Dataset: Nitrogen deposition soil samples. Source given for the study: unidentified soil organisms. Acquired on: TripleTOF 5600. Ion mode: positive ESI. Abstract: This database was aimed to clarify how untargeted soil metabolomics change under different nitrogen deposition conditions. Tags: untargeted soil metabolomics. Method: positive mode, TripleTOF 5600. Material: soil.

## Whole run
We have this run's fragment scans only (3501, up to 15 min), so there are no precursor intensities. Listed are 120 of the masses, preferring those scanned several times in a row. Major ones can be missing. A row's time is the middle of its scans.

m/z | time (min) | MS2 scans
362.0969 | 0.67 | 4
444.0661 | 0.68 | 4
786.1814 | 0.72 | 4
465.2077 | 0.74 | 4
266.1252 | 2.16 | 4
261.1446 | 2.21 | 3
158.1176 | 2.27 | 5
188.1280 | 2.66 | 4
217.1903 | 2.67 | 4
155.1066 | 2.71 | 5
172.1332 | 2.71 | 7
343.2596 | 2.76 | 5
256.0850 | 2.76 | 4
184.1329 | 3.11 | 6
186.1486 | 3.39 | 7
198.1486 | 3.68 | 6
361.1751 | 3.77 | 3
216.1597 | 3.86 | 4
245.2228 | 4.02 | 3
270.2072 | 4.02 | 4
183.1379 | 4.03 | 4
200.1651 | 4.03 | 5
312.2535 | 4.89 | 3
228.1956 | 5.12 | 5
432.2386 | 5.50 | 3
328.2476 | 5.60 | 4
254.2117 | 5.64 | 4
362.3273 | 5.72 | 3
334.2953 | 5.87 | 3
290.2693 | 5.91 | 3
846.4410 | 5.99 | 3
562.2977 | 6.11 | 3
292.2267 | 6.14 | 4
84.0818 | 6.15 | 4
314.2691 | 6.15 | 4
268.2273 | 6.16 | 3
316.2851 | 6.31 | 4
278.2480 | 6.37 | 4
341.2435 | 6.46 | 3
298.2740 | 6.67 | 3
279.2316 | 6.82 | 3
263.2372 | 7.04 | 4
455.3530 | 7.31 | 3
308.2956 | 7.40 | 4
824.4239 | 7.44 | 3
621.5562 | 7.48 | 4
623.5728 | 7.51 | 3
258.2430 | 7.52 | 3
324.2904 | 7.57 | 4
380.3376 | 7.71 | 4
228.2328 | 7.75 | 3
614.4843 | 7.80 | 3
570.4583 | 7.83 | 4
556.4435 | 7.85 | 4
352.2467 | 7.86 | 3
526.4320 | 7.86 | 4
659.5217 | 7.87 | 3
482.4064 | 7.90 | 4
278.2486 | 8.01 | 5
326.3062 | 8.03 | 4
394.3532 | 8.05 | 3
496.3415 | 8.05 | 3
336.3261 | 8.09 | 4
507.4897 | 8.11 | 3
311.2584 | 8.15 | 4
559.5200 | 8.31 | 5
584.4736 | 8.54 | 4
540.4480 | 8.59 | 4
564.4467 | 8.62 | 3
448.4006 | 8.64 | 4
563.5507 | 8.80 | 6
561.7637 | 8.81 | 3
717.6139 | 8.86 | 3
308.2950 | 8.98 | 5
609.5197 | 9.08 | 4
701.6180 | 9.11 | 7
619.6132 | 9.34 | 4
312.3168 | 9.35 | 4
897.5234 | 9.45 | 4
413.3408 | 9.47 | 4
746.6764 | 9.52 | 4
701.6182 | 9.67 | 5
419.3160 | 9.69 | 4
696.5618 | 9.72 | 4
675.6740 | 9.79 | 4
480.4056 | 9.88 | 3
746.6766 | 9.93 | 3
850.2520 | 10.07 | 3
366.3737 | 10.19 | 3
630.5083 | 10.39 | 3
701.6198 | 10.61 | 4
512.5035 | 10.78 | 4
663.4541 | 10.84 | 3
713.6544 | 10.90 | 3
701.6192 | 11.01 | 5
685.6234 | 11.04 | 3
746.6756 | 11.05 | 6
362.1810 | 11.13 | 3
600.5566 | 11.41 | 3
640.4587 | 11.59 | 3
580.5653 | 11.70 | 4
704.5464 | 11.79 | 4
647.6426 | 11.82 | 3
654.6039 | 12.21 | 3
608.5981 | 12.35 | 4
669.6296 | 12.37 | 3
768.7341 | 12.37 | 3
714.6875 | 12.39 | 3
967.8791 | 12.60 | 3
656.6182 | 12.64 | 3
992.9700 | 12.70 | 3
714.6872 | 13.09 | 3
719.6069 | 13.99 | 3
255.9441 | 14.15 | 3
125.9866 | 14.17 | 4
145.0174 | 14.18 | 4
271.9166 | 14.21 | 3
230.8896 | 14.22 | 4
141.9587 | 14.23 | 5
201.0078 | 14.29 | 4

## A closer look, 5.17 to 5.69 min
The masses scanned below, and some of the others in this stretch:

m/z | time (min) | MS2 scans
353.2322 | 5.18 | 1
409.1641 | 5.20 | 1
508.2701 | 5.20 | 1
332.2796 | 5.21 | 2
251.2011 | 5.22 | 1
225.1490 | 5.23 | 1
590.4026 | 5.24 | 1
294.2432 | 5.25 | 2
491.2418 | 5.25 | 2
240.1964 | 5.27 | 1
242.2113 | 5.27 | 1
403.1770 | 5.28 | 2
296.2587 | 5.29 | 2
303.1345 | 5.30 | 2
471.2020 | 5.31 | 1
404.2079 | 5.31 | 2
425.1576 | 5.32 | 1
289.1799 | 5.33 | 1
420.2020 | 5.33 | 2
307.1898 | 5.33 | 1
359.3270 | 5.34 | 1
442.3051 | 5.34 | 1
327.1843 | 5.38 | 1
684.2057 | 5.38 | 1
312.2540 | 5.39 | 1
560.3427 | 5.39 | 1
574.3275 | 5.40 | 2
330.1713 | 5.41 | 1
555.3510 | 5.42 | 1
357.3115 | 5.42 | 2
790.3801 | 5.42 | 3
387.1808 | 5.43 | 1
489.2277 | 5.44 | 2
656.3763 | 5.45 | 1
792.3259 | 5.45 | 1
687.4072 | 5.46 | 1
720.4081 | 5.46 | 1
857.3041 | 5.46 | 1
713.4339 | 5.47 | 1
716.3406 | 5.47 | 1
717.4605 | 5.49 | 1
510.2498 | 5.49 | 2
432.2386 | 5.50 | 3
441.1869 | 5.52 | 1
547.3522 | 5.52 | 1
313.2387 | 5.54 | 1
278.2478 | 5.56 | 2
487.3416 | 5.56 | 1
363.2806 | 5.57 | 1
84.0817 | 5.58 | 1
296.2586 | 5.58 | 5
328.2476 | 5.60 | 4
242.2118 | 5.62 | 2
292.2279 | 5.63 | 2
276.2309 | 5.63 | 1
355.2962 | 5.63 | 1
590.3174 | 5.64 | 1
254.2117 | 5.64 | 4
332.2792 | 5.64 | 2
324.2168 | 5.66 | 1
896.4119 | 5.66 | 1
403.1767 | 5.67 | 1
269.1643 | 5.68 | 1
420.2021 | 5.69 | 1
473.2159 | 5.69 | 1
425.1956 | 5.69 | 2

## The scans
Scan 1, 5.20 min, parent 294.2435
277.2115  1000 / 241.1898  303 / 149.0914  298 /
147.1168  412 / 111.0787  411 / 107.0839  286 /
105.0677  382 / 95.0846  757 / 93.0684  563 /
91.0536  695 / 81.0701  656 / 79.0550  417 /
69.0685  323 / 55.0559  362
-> By mass alone: 147.1168 C11H15+, 81.0701 C6H9+, 79.0550 C6H7+.

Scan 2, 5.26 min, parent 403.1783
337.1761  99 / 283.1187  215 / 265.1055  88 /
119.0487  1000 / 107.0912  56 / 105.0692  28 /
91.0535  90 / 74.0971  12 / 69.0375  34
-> C22H27O7+; most likely C22H26O7 as [M+H]+. No structure assigned. (p = 0.89).
Assigned peaks: 283.1187 = C14H19O6+; 119.0487 = C8H7O+; 91.0535 = C7H7+

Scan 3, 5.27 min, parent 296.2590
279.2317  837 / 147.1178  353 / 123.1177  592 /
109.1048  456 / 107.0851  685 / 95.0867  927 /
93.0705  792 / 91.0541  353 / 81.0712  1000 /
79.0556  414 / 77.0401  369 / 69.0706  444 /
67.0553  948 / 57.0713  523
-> Composition C18H34NO2+; not identified further. (p = 0.98).
Assigned peaks: 279.2317 = C18H31O2+ (loss of NH3); 147.1178 = C11H15+; 123.1177 = C9H15+; 107.0851 = C8H11+; 95.0867 = C7H11+; 93.0705 = C7H9+; 91.0541 = C7H7+; 69.0706 = C5H9+; 67.0553 = C5H7+

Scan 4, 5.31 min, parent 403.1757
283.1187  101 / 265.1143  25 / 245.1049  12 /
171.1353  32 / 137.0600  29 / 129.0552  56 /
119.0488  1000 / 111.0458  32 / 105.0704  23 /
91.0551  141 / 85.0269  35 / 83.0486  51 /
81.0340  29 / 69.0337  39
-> C22H27O7+; most likely C22H26O7 as [M+H]+. No structure assigned. (p = 0.91).
Assigned peaks: 283.1187 = C14H19O6+; 129.0552 = C6H9O3+; 119.0488 = C8H7O+; 91.0551 = C7H7+; 83.0486 = C5H7O+
Possible structures for C22H26O7 [M+H]+ (probability): Cc1ccc(C2OC3COC(c4ccc(CO)cc4)OC3C(C(O)CO)O2)cc1 (in silico) 6%; Cc1ccc(C2OCC3OC(c4ccc(CO)cc4)OC(C(O)CO)C3O2)cc1 (in silico) 4%; Cc1ccc(C(=O)OCC(O)C(O)C(O)C2COC(c3ccc(C)cc3)O2)cc1 (in silico) 4%; something else 86%

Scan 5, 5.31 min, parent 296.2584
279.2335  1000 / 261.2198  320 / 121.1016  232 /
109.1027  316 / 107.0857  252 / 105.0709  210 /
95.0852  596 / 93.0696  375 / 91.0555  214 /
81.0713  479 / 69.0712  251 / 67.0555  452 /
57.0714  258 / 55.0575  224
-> Composition C18H34NO2+; not identified further. A better scan would help confirm this. (p = 0.98).
Assigned peaks: 279.2335 = C18H31O2+ (loss of NH3); 121.1016 = C9H13+; 107.0857 = C8H11+; 105.0709 = C8H9+; 95.0852 = C7H11+; 93.0696 = C7H9+; 91.0555 = C7H7+

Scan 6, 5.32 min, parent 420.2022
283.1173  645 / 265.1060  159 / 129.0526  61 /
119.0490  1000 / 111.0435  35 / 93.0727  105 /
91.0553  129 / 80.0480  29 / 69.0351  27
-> Appears at about the same time as scan 2, and together they fit one molecule, C22H26O7, as [M+H]+ there and [M+NH4]+ here. That would make the ion C22H30NO7+.
Assigned peaks: 283.1173 = C14H19O6+; 265.1060 = C14H17O5+; 119.0490 = C8H7O+; 91.0553 = C7H7+

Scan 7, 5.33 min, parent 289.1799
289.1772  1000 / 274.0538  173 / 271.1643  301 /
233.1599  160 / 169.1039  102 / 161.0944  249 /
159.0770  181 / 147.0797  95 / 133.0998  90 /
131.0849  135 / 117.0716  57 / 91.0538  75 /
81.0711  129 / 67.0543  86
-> By mass alone: 91.0538 C7H7+, 81.0711 C6H9+, 67.0543 C5H7+. Commonly read as 91.0538 (benzyl or tropylium), though other structures fit.

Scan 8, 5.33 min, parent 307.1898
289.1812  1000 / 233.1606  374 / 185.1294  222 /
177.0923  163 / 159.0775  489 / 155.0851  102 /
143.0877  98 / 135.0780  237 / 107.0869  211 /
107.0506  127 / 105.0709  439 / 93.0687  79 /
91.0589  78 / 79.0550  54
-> Best ion formula, uncertain: C18H27O4+. (p = 0.79).
Assigned peaks: 289.1812 = C18H25O3+ (loss of H2O); 177.0923 = C11H13O2+; 155.0851 = C12H11+; 105.0709 = C8H9+; 79.0550 = C6H7+
Possible structures for C18H26O4 [M+H]+ (probability): diethyl hexyl phthalic acid, CCCCCCc1c(CC)c(CC)cc(C(=O)O)c1C(=O)O 13%; Scopararane G, C=CC1CCC2=C(C(O)C(=O)C3(O)C2CCCC3(C)C)C1O 8%; something else 79%

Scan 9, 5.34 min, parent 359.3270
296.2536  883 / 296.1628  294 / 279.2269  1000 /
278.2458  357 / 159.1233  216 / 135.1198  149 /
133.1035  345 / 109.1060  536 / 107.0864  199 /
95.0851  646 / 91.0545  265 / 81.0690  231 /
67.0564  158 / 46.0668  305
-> By mass alone: 159.1233 C6H15N4O+, 107.0864 C8H11+, 95.0851 C7H11+, 91.0545 C7H7+. Commonly read as 91.0545 (benzyl or tropylium), though other structures fit.

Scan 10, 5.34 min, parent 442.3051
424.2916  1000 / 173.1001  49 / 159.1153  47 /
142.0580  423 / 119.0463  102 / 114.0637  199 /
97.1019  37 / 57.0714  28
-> Formula candidates: C24H41N3NaO3+, score 0.10.

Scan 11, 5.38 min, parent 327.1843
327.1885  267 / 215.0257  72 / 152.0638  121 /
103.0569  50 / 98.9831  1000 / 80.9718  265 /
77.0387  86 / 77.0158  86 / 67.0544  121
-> By mass alone: 77.0387 C6H5+, 67.0544 C5H7+.

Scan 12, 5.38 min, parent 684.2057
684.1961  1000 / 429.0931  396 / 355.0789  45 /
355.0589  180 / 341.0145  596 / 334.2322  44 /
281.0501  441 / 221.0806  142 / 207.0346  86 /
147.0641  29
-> Likely siloxane background ion. (p = 0.95)

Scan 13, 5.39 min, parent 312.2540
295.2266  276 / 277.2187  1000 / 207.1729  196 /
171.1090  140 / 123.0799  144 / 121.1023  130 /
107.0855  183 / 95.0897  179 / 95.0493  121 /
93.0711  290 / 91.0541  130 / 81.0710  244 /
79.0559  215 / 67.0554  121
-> Composition C18H34NO3+; not identified further.

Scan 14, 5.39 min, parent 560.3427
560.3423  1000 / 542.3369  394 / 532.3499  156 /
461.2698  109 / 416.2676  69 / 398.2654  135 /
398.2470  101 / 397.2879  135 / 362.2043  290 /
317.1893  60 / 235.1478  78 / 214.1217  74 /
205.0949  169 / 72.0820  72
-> Mass differences fit CO to 532.3499. By mass alone: 72.0820 C4H10N+.

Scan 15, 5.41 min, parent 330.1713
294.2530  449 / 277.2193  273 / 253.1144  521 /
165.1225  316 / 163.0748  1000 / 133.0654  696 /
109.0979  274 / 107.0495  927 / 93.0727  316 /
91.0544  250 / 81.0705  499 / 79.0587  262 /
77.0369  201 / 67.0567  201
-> Composition C19H24NO4+; not identified further. A better scan would help confirm this. Much of the strong signal is not assigned to this ion.

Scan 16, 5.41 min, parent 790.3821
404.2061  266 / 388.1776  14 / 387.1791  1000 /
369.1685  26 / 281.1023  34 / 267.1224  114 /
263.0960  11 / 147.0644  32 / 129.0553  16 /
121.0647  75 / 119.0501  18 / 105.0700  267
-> C44H56NO12+; most likely C22H26O6 as [2M+NH4]+. No structure assigned. This ion alone may not settle the call. (p = 0.83).
Assigned peaks: 404.2061 = C22H30NO6+; 387.1791 = C22H27O6+; 267.1224 = C14H19O5+; 121.0647 = C8H9O+; 105.0700 = C8H9+

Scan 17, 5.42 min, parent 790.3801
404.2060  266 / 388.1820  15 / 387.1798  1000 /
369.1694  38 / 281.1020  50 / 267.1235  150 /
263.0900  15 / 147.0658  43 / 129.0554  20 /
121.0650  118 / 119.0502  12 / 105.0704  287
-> C44H56NO12+; most likely C22H26O6 as [2M+NH4]+. No structure assigned. This ion alone may not settle the call. (p = 0.85).
Assigned peaks: 404.2060 = C22H30NO6+; 387.1798 = C22H27O6+; 281.1020 = C14H17O6+; 267.1235 = C14H19O5+; 147.0658 = C6H11O4+; 121.0650 = C8H9O+; 105.0704 = C8H9+

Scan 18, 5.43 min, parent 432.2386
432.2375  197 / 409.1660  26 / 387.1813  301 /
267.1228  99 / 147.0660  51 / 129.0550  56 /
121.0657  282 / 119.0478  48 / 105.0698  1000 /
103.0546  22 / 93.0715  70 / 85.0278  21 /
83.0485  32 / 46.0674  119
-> Best ion formula, uncertain: C24H34NO6+. (p = 0.85).
Assigned peaks: 432.2375 = precursor; 387.1813 = C22H27O6+ (loss of C2H7N); 267.1228 = C14H19O5+; 147.0660 = C6H11O4+; 129.0550 = C6H9O3+; 121.0657 = C8H9O+; 105.0698 = C8H9+

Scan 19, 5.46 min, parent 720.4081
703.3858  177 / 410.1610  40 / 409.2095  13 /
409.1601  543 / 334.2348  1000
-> Mass differences fit NH3 to 703.3858. Formula candidates: C40H59NNaO9+, score 0.12.

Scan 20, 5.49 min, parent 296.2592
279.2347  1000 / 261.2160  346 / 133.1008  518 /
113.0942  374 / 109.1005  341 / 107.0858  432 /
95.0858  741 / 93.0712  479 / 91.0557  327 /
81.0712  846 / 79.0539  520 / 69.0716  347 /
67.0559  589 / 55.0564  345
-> Composition C18H34NO2+; not identified further. A better scan would help confirm this.

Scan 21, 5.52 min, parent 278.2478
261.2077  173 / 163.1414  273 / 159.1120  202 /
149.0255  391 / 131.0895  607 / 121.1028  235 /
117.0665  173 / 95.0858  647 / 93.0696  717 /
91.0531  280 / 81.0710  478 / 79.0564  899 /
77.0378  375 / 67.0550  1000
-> Composition C18H32NO+; not identified further.

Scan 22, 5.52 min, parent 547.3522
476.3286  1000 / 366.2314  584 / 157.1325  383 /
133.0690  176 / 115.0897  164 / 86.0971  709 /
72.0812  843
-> By mass alone: 86.0971 C5H12N+, 72.0812 C4H10N+. Commonly read as 86.0971 (leucine or isoleucine immonium), though other structures fit.

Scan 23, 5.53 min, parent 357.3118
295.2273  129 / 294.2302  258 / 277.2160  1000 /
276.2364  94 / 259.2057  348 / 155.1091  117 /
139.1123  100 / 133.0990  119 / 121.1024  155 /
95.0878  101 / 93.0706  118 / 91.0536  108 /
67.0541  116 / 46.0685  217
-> Best ion formula, uncertain: C20H41N2O3+. This spectrum alone may not be enough to confirm it. Much of the strong signal is not assigned to this ion.

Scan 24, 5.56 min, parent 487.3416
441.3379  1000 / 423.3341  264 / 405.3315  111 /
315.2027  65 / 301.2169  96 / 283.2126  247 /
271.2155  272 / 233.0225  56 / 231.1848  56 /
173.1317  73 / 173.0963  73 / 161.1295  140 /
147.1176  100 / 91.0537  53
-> Composition C30H47O5+; not identified further. (p = 0.97).
Assigned peaks: 441.3379 = C29H45O3+ (loss of CH2O2); 301.2169 = C20H29O2+; 173.1317 = C13H17+; 173.0963 = C12H13O+; 147.1176 = C11H15+; 91.0537 = C7H7+

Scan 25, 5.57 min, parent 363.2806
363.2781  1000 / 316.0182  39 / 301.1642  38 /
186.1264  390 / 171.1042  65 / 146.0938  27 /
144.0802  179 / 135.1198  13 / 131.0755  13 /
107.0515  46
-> Composition C25H35N2+; not identified further. A better scan would help confirm this.

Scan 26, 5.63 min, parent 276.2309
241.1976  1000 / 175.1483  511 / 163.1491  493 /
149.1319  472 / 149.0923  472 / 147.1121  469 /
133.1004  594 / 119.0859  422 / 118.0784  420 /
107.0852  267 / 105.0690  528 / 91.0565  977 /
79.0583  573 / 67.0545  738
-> By mass alone: 119.0859 C9H11+, 107.0852 C8H11+, 67.0545 C5H7+.

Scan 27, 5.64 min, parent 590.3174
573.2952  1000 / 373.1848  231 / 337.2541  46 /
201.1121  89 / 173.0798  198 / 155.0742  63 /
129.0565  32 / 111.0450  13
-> C28H48NO12+; most likely C28H44O12 as [M+NH4]+. No structure assigned. (p = 0.94).
Assigned peaks: 573.2952 = C28H45O12+ (loss of NH3); 373.1848 = C18H29O8+; 201.1121 = C10H17O4+
Possible structures for C28H44O12 [M+NH4]+ (probability): O=C1CCCCC(=O)OCCCCOC(=O)CCC(=O)OCCCCOC(=O)CCCCC(=O)OCCCCO1 (in silico) 11%; something else 89%

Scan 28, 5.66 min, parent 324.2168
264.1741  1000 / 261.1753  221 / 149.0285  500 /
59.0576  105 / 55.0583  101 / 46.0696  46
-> Best ion formula, uncertain: C18H30NO4+. (p = 0.74).
Assigned peaks: 264.1741 = C16H24O3+•

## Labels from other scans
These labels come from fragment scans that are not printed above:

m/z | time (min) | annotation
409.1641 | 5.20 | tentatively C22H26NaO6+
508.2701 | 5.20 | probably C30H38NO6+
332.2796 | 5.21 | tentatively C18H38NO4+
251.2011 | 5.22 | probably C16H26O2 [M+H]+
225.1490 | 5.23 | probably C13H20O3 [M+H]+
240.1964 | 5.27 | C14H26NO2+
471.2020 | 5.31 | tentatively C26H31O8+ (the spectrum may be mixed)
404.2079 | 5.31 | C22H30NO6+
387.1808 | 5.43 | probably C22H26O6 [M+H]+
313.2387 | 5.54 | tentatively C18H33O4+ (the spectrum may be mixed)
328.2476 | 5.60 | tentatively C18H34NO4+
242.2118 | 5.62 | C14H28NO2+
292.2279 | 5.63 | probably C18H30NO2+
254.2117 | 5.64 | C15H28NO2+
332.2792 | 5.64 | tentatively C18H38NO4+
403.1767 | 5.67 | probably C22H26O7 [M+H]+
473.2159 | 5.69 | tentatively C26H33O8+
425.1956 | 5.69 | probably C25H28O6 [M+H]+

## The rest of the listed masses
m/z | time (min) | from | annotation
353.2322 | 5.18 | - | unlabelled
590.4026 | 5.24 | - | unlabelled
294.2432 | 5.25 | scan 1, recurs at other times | unlabelled (perhaps background, or a peak's tail)
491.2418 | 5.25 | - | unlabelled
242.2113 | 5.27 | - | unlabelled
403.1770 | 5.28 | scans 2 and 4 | probably C22H26O7 [M+H]+
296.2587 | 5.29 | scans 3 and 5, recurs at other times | C18H34NO2+ (perhaps background, or a peak's tail)
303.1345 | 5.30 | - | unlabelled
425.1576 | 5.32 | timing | probably [M+Na]+ of the molecule that gives 403.1770 (C22H26O7)
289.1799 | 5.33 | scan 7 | unlabelled
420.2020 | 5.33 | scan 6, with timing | probably [M+NH4]+ of the molecule that gives 403.1770 (C22H26O7)
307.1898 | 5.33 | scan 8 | tentatively C18H27O4+
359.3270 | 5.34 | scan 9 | unlabelled
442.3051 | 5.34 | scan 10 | unlabelled
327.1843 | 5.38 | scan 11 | unlabelled
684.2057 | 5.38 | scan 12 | probably a siloxane background ion
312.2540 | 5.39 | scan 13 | probably C18H34NO3+
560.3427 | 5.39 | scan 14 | unlabelled
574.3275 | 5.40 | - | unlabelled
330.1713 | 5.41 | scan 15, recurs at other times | probably C19H24NO4+ (the spectrum may be mixed) (perhaps background, or a peak's tail)
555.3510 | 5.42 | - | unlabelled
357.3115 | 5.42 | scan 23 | tentatively C20H41N2O3+ (the spectrum may be mixed)
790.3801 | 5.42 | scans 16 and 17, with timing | probably [2M+NH4]+ of the molecule that gives 387.1808 (C22H26O6)
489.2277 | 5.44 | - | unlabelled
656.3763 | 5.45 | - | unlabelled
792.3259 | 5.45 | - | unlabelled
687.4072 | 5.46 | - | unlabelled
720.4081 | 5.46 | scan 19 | unlabelled
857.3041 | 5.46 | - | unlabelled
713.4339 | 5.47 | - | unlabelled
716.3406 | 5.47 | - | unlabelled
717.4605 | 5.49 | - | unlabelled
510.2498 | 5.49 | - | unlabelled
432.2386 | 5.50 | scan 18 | tentatively C24H34NO6+
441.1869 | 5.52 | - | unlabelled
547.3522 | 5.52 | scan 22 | unlabelled
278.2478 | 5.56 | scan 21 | probably C18H32NO+
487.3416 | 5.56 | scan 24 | C30H47O5+
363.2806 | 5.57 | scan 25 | probably C25H35N2+
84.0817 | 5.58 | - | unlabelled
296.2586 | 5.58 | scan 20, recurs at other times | probably C18H34NO2+ (perhaps background, or a peak's tail)
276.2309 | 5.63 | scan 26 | unlabelled
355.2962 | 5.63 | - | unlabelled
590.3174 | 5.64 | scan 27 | probably C28H44O12 [M+NH4]+
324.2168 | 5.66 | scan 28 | tentatively C18H30NO4+
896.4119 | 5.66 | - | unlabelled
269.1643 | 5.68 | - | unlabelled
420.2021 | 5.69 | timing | probably [M+NH4]+ of the molecule that gives 403.1767 (C22H26O7)

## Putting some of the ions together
- At 5.28 min, 3 masses probably come from one molecule, C22H26O7: 403.1770 [M+H]+, 425.1576 [M+Na]+ and 420.2020 [M+NH4]+.
- At 5.43 min, 2 masses probably come from one molecule, C22H26O6: 387.1808 [M+H]+ and 790.3801 [2M+NH4]+.
- At 5.67 min, 2 masses probably come from one molecule, C22H26O7: 403.1767 [M+H]+ and 420.2021 [M+NH4]+.